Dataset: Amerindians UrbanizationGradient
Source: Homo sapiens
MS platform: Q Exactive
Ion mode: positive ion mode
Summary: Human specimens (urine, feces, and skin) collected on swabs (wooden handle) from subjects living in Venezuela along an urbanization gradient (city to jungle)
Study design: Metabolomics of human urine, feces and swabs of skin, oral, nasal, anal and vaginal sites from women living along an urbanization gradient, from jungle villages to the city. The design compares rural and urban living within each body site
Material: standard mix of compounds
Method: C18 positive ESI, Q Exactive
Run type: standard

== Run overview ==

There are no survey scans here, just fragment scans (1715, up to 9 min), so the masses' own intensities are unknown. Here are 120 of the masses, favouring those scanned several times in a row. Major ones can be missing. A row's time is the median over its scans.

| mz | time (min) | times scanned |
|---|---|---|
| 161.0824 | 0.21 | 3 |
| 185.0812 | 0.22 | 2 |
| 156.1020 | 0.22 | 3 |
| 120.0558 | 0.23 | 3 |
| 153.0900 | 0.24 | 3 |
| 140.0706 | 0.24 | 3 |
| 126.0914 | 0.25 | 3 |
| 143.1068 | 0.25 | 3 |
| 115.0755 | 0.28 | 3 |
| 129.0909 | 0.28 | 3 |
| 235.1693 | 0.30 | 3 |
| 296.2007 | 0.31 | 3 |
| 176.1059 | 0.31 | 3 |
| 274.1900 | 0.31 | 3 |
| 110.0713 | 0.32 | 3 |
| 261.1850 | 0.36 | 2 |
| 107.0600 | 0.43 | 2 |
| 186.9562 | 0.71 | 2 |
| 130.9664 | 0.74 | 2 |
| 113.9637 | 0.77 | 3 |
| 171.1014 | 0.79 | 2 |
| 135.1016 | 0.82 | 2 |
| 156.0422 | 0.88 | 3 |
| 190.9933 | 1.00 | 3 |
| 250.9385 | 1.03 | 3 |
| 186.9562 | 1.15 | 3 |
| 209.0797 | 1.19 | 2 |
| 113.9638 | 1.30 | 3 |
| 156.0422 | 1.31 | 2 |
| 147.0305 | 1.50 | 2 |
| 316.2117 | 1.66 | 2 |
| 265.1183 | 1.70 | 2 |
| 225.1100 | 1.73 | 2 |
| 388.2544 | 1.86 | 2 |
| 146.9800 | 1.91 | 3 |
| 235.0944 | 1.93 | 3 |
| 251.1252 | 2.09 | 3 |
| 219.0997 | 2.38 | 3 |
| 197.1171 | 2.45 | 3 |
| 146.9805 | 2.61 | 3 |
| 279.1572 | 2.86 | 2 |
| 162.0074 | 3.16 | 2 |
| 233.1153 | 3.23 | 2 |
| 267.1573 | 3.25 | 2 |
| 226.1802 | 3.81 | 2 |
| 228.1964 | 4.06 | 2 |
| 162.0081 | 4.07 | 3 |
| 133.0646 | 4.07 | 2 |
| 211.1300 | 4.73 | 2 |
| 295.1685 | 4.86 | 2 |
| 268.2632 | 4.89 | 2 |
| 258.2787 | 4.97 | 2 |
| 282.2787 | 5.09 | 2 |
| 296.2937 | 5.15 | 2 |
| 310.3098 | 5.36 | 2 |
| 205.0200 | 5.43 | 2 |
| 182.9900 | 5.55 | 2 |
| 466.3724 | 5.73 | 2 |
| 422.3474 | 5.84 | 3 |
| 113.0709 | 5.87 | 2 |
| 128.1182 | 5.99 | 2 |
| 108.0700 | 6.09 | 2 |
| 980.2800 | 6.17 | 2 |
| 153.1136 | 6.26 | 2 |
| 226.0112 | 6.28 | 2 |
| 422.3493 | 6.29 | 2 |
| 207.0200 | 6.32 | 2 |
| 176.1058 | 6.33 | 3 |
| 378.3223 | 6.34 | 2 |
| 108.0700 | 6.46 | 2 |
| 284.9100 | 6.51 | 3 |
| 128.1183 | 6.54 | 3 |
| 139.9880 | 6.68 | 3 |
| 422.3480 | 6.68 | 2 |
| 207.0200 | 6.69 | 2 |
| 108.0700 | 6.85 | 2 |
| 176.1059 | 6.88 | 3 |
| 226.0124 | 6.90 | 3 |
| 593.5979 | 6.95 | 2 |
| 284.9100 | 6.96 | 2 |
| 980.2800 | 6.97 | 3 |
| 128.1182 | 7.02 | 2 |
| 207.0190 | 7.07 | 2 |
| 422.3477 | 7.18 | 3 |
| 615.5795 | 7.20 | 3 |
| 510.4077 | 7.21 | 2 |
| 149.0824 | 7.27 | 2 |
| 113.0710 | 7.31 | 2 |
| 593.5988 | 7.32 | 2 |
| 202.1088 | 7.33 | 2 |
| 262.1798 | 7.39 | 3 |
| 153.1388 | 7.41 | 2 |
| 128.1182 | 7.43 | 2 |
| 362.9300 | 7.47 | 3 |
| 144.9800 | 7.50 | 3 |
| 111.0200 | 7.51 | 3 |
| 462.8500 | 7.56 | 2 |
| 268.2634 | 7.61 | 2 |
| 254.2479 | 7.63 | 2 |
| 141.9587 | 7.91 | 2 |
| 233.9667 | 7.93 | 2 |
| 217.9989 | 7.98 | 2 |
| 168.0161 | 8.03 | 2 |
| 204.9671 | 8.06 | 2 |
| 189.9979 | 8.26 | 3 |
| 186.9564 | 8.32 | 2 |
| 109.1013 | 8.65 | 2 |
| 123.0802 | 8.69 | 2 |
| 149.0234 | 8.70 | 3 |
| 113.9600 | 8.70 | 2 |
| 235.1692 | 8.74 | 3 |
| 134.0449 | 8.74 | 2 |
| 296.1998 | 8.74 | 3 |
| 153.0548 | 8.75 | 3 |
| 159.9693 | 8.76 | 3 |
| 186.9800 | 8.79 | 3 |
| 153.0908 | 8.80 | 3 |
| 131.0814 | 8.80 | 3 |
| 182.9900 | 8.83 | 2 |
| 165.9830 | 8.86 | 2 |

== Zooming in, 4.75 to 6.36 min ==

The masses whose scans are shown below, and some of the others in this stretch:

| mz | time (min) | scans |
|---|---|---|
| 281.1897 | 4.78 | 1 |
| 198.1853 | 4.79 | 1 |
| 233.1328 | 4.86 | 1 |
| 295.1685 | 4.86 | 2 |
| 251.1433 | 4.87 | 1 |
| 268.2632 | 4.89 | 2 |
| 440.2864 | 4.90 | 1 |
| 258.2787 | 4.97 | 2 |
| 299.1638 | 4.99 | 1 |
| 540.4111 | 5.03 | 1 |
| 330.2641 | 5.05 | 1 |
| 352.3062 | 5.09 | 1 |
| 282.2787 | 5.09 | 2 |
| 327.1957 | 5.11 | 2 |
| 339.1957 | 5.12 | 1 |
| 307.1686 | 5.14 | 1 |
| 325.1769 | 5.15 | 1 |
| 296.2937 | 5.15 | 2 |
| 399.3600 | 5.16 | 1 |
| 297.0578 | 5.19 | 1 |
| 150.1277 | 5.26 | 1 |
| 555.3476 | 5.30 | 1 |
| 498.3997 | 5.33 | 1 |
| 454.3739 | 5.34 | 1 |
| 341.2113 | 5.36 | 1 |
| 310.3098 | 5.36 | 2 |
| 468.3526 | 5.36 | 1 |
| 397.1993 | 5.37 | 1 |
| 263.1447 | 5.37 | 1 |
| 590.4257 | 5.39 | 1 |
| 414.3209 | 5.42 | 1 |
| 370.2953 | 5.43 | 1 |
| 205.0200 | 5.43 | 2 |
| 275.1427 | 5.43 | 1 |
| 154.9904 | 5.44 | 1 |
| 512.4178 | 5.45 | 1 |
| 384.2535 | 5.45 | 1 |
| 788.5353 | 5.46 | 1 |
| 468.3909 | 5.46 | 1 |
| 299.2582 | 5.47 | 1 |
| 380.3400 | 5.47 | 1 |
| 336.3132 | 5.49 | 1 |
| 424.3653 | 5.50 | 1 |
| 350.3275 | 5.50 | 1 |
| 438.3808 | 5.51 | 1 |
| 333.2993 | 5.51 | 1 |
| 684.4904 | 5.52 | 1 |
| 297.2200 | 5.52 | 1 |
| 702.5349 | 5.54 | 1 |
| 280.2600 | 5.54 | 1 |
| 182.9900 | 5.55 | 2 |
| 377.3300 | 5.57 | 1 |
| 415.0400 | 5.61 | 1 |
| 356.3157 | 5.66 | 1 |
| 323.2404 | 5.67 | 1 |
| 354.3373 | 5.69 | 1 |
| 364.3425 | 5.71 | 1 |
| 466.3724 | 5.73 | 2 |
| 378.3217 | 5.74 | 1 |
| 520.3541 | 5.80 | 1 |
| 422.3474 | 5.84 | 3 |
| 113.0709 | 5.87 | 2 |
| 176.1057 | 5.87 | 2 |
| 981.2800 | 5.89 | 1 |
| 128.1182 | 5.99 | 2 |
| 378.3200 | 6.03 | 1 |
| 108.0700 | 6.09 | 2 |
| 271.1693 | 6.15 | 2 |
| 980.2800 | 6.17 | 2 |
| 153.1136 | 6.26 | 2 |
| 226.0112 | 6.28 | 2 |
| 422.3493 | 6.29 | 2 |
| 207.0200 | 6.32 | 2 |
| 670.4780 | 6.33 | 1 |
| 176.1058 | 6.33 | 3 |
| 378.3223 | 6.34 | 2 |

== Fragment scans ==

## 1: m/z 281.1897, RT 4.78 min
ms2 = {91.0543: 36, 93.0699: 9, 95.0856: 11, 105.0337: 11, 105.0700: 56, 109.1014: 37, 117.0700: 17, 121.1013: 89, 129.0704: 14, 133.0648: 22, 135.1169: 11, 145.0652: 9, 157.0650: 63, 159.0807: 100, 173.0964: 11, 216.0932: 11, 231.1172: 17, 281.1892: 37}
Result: The ion is C20H25O+. (p = 0.97).
Candidates for C20H24O [M+H]+, with the chance of each:
  C=C=C1CCC2C3CCc4cc(O)ccc4C3CCC12C (0.11)
  something else (0.89)
Peak formulas, by exact mass:
  91.0543 C7H7+
  93.0699 C7H9+
  95.0856 C7H11+
  105.0337 C7H5O+
  105.0700 C8H9+
  109.1014 C8H13+
  117.0700 C9H9+
  121.1013 C9H13+
  129.0704 C10H9+
  133.0648 C9H9O+
  135.1169 C10H15+
  145.0652 C10H9O+
  157.0650 C11H9O+
  159.0807 C11H11O+
  173.0964 C12H13O+
  281.1892 C20H25O+ (precursor)

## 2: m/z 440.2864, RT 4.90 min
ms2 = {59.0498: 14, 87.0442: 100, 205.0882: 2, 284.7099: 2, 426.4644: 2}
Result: By mass alone: 87.0442 C4H7O2+, 59.0498 C3H7O+. Ranked ion formulas (unconfirmed): C20H42NO9+ 0.16. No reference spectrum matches.

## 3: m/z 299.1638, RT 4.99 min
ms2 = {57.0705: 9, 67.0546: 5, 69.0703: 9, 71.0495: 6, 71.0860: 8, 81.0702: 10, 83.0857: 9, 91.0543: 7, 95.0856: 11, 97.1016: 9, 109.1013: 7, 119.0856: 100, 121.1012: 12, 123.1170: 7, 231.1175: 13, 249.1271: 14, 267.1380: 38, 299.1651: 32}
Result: Formula only (level 4): ion C19H23O3+; adduct uncertain.
Peak formulas, by exact mass:
  57.0705 C4H9+
  67.0546 C5H7+
  69.0703 C5H9+
  71.0495 C4H7O+
  71.0860 C5H11+
  81.0702 C6H9+
  83.0857 C6H11+
  91.0543 C7H7+
  95.0856 C7H11+
  97.1016 C7H13+
  109.1013 C8H13+
  119.0856 C9H11+
  121.1012 C9H13+
  123.1170 C9H15+
  231.1175 C18H15+
  249.1271 C18H17O+
  267.1380 C18H19O2+ loss of CH4O
  299.1651 C19H23O3+ (precursor)

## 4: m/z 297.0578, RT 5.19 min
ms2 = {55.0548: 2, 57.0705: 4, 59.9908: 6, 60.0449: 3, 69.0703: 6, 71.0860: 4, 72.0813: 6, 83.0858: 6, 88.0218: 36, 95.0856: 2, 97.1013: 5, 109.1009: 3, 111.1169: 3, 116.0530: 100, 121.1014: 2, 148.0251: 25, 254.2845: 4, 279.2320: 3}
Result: Level 2: Disulfiram | C10H20N2S4 | [M+H]+ | CCN(CC)C(=S)SSC(=S)N(CC)CC. Class: Organonitrogen compounds.

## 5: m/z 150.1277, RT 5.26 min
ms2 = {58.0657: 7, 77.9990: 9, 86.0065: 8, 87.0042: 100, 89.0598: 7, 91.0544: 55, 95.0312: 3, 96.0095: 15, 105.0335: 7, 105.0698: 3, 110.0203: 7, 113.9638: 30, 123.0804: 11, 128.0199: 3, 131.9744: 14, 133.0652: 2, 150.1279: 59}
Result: The ion is C10H16N+. Some main peaks are unassigned, so the spectrum may be mixed.

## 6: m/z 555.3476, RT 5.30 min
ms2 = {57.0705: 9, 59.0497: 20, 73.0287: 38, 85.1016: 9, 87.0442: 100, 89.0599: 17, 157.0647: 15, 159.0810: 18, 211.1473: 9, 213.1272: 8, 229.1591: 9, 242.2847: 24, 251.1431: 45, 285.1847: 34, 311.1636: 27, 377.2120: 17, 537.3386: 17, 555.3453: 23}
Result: Neutral losses: H2O to 537.3386. Ranked ion formulas (unconfirmed): C37H47O4+ 0.88. If C37H47O4+: fragments: 537.3386 C37H45O3+, 377.2120 C25H29O3+, 311.1636 C20H23O3+, 285.1847 C19H25O2+, 251.1431 C18H19O+, 229.1591 C16H21O+, 213.1272 C15H17O+, 159.0810 C11H11O+, 157.0647 C11H9O+, 87.0442 C4H7O2+, 85.1016 C6H13+, 73.0287 C3H5O2+, 59.0497 C3H7O+, 57.0705 C4H9+. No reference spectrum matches.

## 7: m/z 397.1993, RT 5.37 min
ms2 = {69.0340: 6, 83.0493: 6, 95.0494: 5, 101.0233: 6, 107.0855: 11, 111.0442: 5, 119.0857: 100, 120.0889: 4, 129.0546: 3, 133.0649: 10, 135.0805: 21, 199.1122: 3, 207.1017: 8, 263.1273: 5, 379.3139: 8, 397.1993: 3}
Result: The ion is C24H29O5+. (p = 0.96).
Candidates for C24H30O6 [M+H-H2O]+, with the chance of each:
  Dimethyldibenzylidene sorbitol, Cc1ccc(C2OC3COC(c4ccc(C)c(C)c4)OC3C(C(O)CO)O2)cc1C (0.21)
  Cc1ccc(C)c(C2OC3COC(c4cc(C)ccc4C)OC3C(C(O)CO)O2)c1 (0.07)
  something else (0.72)
Peak formulas, by exact mass:
  69.0340 C4H5O+
  83.0493 C5H7O+
  95.0494 C6H7O+
  101.0233 C4H5O3+
  107.0855 C8H11+
  111.0442 C6H7O2+
  119.0857 C9H11+
  133.0649 C9H9O+
  135.0805 C9H11O+
  207.1017 C12H15O3+
  263.1273 C15H19O4+
  397.1993 C24H29O5+ (precursor)

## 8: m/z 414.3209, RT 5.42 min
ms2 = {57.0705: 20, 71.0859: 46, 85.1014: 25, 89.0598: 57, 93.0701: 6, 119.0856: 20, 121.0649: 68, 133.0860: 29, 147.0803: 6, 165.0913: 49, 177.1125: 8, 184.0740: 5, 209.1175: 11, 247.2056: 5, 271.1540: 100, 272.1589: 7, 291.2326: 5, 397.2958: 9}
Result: Tentatively nonoxynol 4, CCCCCCCCCc1ccc(OCCOCCOCCOCCO)cc1 or a related isomer (C23H40O5, [M+NH4]+). (p = 0.51).
Peak formulas, by exact mass:
  57.0705 C4H9+
  71.0859 C5H11+
  85.1014 C6H13+
  93.0701 C7H9+
  119.0856 C9H11+
  121.0649 C8H9O+
  147.0803 C10H11O+
  165.0913 C10H13O2+
  209.1175 C12H17O3+
  271.1540 C14H23O5+
  397.2958 C23H41O5+ loss of NH3

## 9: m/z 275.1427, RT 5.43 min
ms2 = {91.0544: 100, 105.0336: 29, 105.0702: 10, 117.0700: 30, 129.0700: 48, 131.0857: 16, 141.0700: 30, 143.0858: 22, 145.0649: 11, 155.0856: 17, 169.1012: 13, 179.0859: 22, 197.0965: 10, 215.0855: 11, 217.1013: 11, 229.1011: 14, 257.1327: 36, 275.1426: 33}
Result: C20H19O+; most likely C20H18O as [M+H]+. No structure assigned. (p = 0.75).
Peak formulas, by exact mass:
  91.0544 C7H7+
  105.0336 C7H5O+
  105.0702 C8H9+
  117.0700 C9H9+
  129.0700 C10H9+
  131.0857 C10H11+
  141.0700 C11H9+
  143.0858 C11H11+
  145.0649 C10H9O+
  155.0856 C12H11+
  169.1012 C13H13+
  179.0859 C14H11+ loss of C6H8O
  197.0965 C14H13O+ loss of C6H6
  215.0855 C17H11+ loss of C3H8O
  217.1013 C17H13+ loss of C3H6O
  229.1011 C18H13+ loss of C2H6O
  257.1327 C20H17+ loss of H2O
  275.1426 C20H19O+ (precursor)

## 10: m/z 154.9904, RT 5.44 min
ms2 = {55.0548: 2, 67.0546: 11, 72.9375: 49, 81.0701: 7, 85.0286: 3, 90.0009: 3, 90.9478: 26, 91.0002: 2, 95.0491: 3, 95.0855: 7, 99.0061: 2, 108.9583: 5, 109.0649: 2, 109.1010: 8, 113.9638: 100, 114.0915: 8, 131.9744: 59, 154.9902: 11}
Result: Likely inorganic or metal-containing ion. (p = 0.80)

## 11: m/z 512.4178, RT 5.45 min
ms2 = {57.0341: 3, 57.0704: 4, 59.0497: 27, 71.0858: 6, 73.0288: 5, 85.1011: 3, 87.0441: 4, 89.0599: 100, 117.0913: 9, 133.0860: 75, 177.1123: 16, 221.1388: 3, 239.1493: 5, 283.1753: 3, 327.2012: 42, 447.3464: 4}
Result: C26H58NO8+; most likely C26H54O8 as [M+NH4]+. No structure assigned. (p = 0.81). Likely class: Organooxygen compounds.
Candidates for C26H54O8 [M+NH4]+, with the chance of each:
  Dodecylheptaglycol, CCCCCCCCCCCCOCCOCCOCCOCCOCCOCCOCCO (0.47)
  CCCCCCCCCCC(C)OCCOCCOCCOCCOCCOCCOCCO (in silico) (0.03)
  something else (0.50)
Peak formulas, by exact mass:
  59.0497 C3H7O+
  71.0858 C5H11+
  73.0288 C3H5O2+
  89.0599 C4H9O2+
  117.0913 C6H13O2+
  133.0860 C6H13O3+
  177.1123 C8H17O4+
  239.1493 C10H23O6+
  327.2012 C14H31O8+

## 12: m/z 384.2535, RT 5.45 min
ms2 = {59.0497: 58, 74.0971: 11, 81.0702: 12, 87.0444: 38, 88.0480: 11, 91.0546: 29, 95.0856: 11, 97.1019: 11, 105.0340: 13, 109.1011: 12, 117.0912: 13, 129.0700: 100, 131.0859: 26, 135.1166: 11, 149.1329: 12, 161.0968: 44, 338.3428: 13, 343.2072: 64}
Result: C24H34NO3+; most likely C24H30O3 as [M+NH4]+. No structure assigned. (p = 0.84).
Peak formulas, by exact mass:
  59.0497 C3H7O+
  81.0702 C6H9+
  87.0444 C4H7O2+
  91.0546 C7H7+
  95.0856 C7H11+
  97.1019 C7H13+
  105.0340 C7H5O+
  109.1011 C8H13+
  117.0912 C6H13O2+
  129.0700 C10H9+
  131.0859 C10H11+
  135.1166 C10H15+
  149.1329 C11H17+
  161.0968 C11H13O+

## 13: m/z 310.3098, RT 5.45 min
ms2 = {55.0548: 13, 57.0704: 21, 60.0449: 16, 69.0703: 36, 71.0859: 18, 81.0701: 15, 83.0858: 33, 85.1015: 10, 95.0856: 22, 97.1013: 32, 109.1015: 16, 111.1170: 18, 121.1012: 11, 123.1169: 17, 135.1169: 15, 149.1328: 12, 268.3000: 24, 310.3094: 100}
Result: Tentatively the lipid FA 20:1 amide (C20H39NO, [M+H]+). (p = 0.54).
Peak formulas, by exact mass:
  55.0548 C4H7+
  57.0704 C4H9+
  60.0449 C2H6NO+
  69.0703 C5H9+
  71.0859 C5H11+
  81.0701 C6H9+
  83.0858 C6H11+
  85.1015 C6H13+
  95.0856 C7H11+
  97.1013 C7H13+
  109.1015 C8H13+
  111.1170 C8H15+
  121.1012 C9H13+
  123.1169 C9H15+
  135.1169 C10H15+
  149.1328 C11H17+
  268.3000 C18H38N+ loss of C2H2O
  310.3094 C20H40NO+ (precursor)

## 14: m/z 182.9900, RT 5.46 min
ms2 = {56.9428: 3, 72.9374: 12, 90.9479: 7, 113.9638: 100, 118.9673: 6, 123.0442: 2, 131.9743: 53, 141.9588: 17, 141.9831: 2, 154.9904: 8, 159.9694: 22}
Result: Likely inorganic or metal-containing ion. (p = 0.80)

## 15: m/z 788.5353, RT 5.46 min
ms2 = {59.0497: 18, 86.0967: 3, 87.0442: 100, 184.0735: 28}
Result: By mass alone: 87.0442 C4H7O2+, 59.0497 C3H7O+. No formula scored well. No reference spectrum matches.

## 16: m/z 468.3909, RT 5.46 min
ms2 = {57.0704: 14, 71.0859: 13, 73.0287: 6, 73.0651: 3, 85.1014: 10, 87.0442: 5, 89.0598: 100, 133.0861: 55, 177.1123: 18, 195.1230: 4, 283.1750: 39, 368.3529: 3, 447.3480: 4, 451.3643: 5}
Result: C24H54NO7+; most likely C24H50O7 as [M+NH4]+. No structure assigned. (p = 0.82).
Candidates for C24H50O7 [M+NH4]+, with the chance of each:
  Hexaethylene glycol monododecyl ether, CCCCCCCCCCCCOCCOCCOCCOCCOCCOCCO (0.38)
  CCCCCCCCCCC(C)OCCOCCOCCOCCOCCOCCO (in silico) (0.05)
  something else (0.57)
Peak formulas, by exact mass:
  57.0704 C4H9+
  71.0859 C5H11+
  73.0287 C3H5O2+
  85.1014 C6H13+
  87.0442 C4H7O2+
  195.1230 C8H19O5+
  283.1750 C12H27O7+
  451.3643 C24H51O7+ loss of NH3

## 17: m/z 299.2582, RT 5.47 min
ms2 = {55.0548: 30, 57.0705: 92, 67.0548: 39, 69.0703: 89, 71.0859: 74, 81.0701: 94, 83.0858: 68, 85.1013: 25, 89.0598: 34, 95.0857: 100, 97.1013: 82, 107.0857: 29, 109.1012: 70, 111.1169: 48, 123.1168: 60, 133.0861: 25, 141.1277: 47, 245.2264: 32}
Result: C18H35O3+; most likely C18H34O3 as [M+H]+. No structure assigned. (p = 0.83). Likely class: Fatty Acyls.
Candidates for C18H34O3 [M+H]+, with the chance of each:
  9-Oxooctadecanoic acid, CCCCCCCCCC(=O)CCCCCCCC(=O)O (0.46)
  10-Oxooctadecanoic acid, CCCCCCCCC(=O)CCCCCCCCC(=O)O (0.05)
  FA 18:1+1O, CCCCCCCCC1OC1CCCCCCCC(=O)O (0.04)
  something else (0.45)
Peak formulas, by exact mass:
  55.0548 C4H7+
  57.0705 C4H9+
  67.0548 C5H7+
  69.0703 C5H9+
  71.0859 C5H11+
  81.0701 C6H9+
  83.0858 C6H11+
  85.1013 C6H13+
  95.0857 C7H11+
  97.1013 C7H13+
  107.0857 C8H11+
  109.1012 C8H13+
  111.1169 C8H15+
  123.1168 C9H15+
  141.1277 C9H17O+
  245.2264 C18H29+ loss of 3 H2O

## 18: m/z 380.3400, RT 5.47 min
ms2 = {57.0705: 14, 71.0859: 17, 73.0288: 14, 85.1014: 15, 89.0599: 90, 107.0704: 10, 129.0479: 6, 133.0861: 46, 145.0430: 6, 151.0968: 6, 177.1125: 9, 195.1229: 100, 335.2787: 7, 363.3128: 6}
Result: By mass alone: 151.0968 C6H15O4+, 133.0861 C6H13O3+, 107.0704 C4H11O3+, 89.0599 C4H9O2+, 85.1014 C6H13+, 73.0288 C3H5O2+, 71.0859 C5H11+, 57.0705 C4H9+. No formula scored well. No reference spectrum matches.

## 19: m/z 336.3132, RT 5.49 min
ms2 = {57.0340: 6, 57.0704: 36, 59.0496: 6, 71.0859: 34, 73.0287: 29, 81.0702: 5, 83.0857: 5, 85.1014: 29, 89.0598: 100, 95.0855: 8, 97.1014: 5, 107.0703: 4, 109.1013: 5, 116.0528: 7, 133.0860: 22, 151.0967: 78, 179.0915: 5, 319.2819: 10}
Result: By mass alone: 133.0860 C6H13O3+, 109.1013 C8H13+, 97.1014 C7H13+, 95.0855 C7H11+, 89.0598 C4H9O2+, 85.1014 C6H13+, 83.0857 C6H11+, 73.0287 C3H5O2+, 71.0859 C5H11+, 59.0496 C3H7O+, 57.0704 C4H9+, 57.0340 C3H5O+. No formula scored well. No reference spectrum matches.

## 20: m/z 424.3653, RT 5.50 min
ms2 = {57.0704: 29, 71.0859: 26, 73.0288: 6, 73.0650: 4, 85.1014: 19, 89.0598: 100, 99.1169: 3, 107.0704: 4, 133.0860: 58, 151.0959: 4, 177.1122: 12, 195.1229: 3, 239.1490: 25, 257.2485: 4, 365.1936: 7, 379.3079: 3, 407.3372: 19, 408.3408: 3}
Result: Tentatively Laureth-5, CCCCCCCCCCCCOCCOCCOCCOCCOCCO or a related isomer (C22H46O6, [M+NH4]+). (p = 0.69). Likely class: Organooxygen compounds.
Peak formulas, by exact mass:
  57.0704 C4H9+
  71.0859 C5H11+
  73.0288 C3H5O2+
  73.0650 C4H9O+
  85.1014 C6H13+
  151.0959 C6H15O4+
  239.1490 C10H23O6+
  407.3372 C22H47O6+ loss of NH3

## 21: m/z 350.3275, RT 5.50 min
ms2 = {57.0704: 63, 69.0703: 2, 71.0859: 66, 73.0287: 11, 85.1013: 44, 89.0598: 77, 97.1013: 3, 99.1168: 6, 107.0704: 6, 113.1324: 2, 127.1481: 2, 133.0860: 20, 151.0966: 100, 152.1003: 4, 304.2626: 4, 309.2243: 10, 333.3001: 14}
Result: Tentatively 2-[2-(2-tridecoxyethoxy)ethoxy]ethanol, CCCCCCCCCCCCCOCCOCCOCCO or a related isomer (C19H40O4, [M+NH4]+). (p = 0.58).
Peak formulas, by exact mass:
  57.0704 C4H9+
  71.0859 C5H11+
  73.0287 C3H5O2+
  85.1013 C6H13+
  99.1168 C7H15+
  107.0704 C4H11O3+
  151.0966 C6H15O4+
  333.3001 C19H41O4+ loss of NH3

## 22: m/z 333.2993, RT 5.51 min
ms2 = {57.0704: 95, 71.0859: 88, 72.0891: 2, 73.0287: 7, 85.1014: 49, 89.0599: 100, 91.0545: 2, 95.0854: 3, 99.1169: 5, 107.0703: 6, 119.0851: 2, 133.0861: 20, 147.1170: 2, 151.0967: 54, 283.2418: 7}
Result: Tentatively 2-[2-(2-tridecoxyethoxy)ethoxy]ethanol, CCCCCCCCCCCCCOCCOCCOCCO or a related isomer (C19H40O4, [M+H]+). (p = 0.64). Likely class: Organooxygen compounds.
Peak formulas, by exact mass:
  57.0704 C4H9+
  71.0859 C5H11+
  73.0287 C3H5O2+
  85.1014 C6H13+
  99.1169 C7H15+
  107.0703 C4H11O3+
  151.0967 C6H15O4+

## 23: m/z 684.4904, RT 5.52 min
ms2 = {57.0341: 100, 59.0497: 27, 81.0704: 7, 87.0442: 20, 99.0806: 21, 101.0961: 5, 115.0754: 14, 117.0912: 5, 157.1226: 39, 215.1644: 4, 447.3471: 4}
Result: Ion formula probably C34H70NO12+. (p = 0.79).
Peak formulas, by exact mass:
  57.0341 C3H5O+
  59.0497 C3H7O+
  81.0704 C6H9+
  87.0442 C4H7O2+
  99.0806 C6H11O+
  101.0961 C6H13O+
  115.0754 C6H11O2+
  117.0912 C6H13O2+
  157.1226 C9H17O2+
  215.1644 C12H23O3+

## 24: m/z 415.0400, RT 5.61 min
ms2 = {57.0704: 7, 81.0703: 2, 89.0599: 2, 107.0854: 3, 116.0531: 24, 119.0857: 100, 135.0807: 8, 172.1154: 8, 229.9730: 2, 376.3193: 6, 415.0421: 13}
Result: By mass alone: 135.0807 C9H11O+, 119.0857 C9H11+, 57.0704 C4H9+. No formula scored well. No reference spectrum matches.

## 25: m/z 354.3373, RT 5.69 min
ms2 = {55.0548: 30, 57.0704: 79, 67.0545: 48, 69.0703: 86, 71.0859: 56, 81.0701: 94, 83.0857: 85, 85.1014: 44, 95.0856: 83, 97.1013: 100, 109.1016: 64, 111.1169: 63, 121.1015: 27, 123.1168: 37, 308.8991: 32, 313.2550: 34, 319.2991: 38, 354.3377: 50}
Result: The ion is C22H44NO2+. (p = 1.00).
Peak formulas, by exact mass:
  55.0548 C4H7+
  57.0704 C4H9+
  67.0545 C5H7+
  69.0703 C5H9+
  71.0859 C5H11+
  81.0701 C6H9+
  83.0857 C6H11+
  85.1014 C6H13+
  95.0856 C7H11+
  97.1013 C7H13+
  109.1016 C8H13+
  111.1169 C8H15+
  121.1015 C9H13+
  123.1168 C9H15+
  319.2991 C22H39O+ loss of H2O + NH3
  354.3377 C22H44NO2+ (precursor)

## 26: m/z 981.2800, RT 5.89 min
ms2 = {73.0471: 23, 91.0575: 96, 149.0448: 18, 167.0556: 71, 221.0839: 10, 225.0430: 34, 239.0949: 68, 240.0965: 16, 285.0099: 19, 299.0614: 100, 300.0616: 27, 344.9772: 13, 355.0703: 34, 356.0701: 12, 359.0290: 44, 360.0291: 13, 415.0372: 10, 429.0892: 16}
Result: Likely siloxane background ion. (p = 0.95)

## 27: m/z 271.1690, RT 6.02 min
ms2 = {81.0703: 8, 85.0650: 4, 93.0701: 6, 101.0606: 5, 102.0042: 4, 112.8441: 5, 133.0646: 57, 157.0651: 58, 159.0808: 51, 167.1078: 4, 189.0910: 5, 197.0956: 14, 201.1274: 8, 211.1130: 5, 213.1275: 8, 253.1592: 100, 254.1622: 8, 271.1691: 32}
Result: [M+H]+ of C18H22O2; probably Estrone, CC12CCC3c4ccc(O)cc4CCC3C1CCC2=O or a near isomer. (p = 0.79). Likely class: Steroids and steroid derivatives.
Candidates for C18H22O2 [M+H]+, with the chance of each:
  Estrone, CC12CCC3c4ccc(O)cc4CCC3C1CCC2=O (0.26)
  CC12CCC(=O)C1C1CCc3cc(O)ccc3C1CC2 (0.05)
  CC12CCC3c4ccc(O)cc4CCC3C1CC(=O)C2 (0.03)
  CC12CCC3c4ccc(O)cc4CCC3C1CC1OC12 (0.03)
  something else (0.63)
Peak formulas, by exact mass:
  81.0703 C6H9+
  85.0650 C5H9O+
  93.0701 C7H9+
  101.0606 C5H9O2+
  133.0646 C9H9O+
  157.0651 C11H9O+
  159.0808 C11H11O+
  167.1078 C10H15O2+
  189.0910 C12H13O2+ loss of C6H10
  197.0956 C14H13O+ loss of C4H10O
  201.1274 C14H17O+ loss of C4H6O
  211.1130 C15H15O+ loss of C3H8O
  213.1275 C15H17O+ loss of C3H6O
  253.1592 C18H21O+ loss of H2O
  271.1691 C18H23O2+ (precursor)

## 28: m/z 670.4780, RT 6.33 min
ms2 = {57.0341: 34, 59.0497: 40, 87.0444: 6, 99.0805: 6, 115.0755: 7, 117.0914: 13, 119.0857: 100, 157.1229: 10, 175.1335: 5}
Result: By mass alone: 157.1229 C9H17O2+, 119.0857 C9H11+, 117.0914 C6H13O2+, 115.0755 C6H11O2+, 99.0805 C6H11O+, 87.0444 C4H7O2+, 59.0497 C3H7O+, 57.0341 C3H5O+. Ranked ion formulas (unconfirmed): C39H64N3O6+ 0.19. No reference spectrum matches.

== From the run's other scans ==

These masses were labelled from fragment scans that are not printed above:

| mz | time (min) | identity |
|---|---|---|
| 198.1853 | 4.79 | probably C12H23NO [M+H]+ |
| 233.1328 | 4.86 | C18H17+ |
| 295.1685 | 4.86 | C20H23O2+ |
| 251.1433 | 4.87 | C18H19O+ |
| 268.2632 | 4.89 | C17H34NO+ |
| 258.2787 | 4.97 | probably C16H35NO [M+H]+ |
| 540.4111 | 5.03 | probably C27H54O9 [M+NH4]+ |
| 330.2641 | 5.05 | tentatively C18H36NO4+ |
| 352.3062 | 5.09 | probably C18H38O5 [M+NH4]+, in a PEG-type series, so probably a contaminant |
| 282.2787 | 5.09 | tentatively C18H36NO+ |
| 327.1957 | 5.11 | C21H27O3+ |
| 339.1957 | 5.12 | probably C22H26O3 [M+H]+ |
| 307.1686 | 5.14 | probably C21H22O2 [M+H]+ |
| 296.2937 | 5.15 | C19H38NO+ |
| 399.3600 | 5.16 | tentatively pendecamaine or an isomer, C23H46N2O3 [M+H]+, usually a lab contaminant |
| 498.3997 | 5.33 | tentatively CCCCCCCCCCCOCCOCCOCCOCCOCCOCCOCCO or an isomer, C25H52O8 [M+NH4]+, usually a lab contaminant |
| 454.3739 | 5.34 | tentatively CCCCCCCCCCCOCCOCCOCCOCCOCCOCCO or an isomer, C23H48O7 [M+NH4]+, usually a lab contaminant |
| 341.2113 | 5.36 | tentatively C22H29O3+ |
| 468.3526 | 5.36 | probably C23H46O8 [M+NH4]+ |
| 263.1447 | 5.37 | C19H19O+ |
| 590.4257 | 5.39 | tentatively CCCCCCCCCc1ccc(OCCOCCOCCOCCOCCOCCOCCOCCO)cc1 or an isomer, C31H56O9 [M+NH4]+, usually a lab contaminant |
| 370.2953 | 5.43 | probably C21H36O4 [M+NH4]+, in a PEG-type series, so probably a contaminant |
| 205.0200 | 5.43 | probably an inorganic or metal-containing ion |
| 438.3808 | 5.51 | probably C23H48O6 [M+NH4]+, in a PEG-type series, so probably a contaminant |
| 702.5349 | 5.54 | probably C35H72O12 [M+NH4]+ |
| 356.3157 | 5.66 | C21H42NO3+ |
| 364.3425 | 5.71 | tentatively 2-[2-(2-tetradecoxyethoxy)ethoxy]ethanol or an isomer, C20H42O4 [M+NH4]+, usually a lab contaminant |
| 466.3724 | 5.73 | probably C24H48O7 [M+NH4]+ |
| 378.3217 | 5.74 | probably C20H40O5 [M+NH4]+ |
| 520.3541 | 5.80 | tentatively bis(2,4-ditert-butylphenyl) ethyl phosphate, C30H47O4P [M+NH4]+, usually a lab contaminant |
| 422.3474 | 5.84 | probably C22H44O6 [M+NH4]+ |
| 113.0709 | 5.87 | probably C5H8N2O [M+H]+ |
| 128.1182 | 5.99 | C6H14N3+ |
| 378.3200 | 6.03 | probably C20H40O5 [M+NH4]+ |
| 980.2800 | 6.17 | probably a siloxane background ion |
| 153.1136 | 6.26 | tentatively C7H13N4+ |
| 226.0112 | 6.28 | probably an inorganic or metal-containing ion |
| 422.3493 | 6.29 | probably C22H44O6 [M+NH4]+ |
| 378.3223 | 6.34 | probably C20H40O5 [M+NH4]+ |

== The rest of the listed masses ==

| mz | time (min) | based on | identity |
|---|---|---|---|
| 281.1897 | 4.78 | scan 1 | C20H25O+ |
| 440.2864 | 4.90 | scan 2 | unknown |
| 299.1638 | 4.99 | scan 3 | C19H23O3+ |
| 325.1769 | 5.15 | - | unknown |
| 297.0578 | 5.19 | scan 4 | putatively Disulfiram, C10H20N2S4 [M+H]+ |
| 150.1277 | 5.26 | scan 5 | probably C10H16N+ (the spectrum may be mixed) |
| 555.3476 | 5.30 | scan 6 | unknown |
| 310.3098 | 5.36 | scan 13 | tentatively FA 20:1 amide, C20H39NO [M+H]+ |
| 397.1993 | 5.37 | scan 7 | C24H29O5+ |
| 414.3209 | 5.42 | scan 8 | tentatively nonoxynol 4 or an isomer, C23H40O5 [M+NH4]+, usually a lab contaminant |
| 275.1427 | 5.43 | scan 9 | probably C20H18O [M+H]+ |
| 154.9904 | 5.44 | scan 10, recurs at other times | probably an inorganic or metal-containing ion (perhaps background, or a peak's tail) |
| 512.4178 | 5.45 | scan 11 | probably C26H54O8 [M+NH4]+, in a PEG-type series, so probably a contaminant |
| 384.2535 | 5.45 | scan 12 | probably C24H30O3 [M+NH4]+ |
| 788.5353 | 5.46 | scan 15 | unknown |
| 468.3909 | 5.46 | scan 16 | probably C24H50O7 [M+NH4]+, in a PEG-type series, so probably a contaminant |
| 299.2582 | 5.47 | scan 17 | probably C18H34O3 [M+H]+ |
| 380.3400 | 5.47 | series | probably a PEG-type polymer or detergent, in a series 44.026 Da apart in neutral mass |
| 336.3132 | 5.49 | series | probably a PEG-type polymer or detergent, in a series 44.026 Da apart in neutral mass |
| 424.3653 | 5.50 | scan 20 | tentatively Laureth-5 or an isomer, C22H46O6 [M+NH4]+, usually a lab contaminant |
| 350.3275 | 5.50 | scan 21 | tentatively 2-[2-(2-tridecoxyethoxy)ethoxy]ethanol or an isomer, C19H40O4 [M+NH4]+, usually a lab contaminant |
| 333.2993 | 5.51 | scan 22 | tentatively 2-[2-(2-tridecoxyethoxy)ethoxy]ethanol or an isomer, C19H40O4 [M+H]+, usually a lab contaminant |
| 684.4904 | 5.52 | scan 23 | tentatively C34H70NO12+ |
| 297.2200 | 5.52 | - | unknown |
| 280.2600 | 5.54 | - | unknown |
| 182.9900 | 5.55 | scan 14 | probably an inorganic or metal-containing ion |
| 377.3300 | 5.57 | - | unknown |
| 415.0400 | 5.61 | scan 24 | unknown |
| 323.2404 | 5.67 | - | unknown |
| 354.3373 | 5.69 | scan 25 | C22H44NO2+ |
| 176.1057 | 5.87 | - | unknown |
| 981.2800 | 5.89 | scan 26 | probably a siloxane background ion |
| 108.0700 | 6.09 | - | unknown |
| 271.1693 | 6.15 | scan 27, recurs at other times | likely Estrone or an isomer, C18H22O2 [M+H]+ (perhaps background, or a peak's tail) |
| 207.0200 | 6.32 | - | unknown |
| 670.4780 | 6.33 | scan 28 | unknown |
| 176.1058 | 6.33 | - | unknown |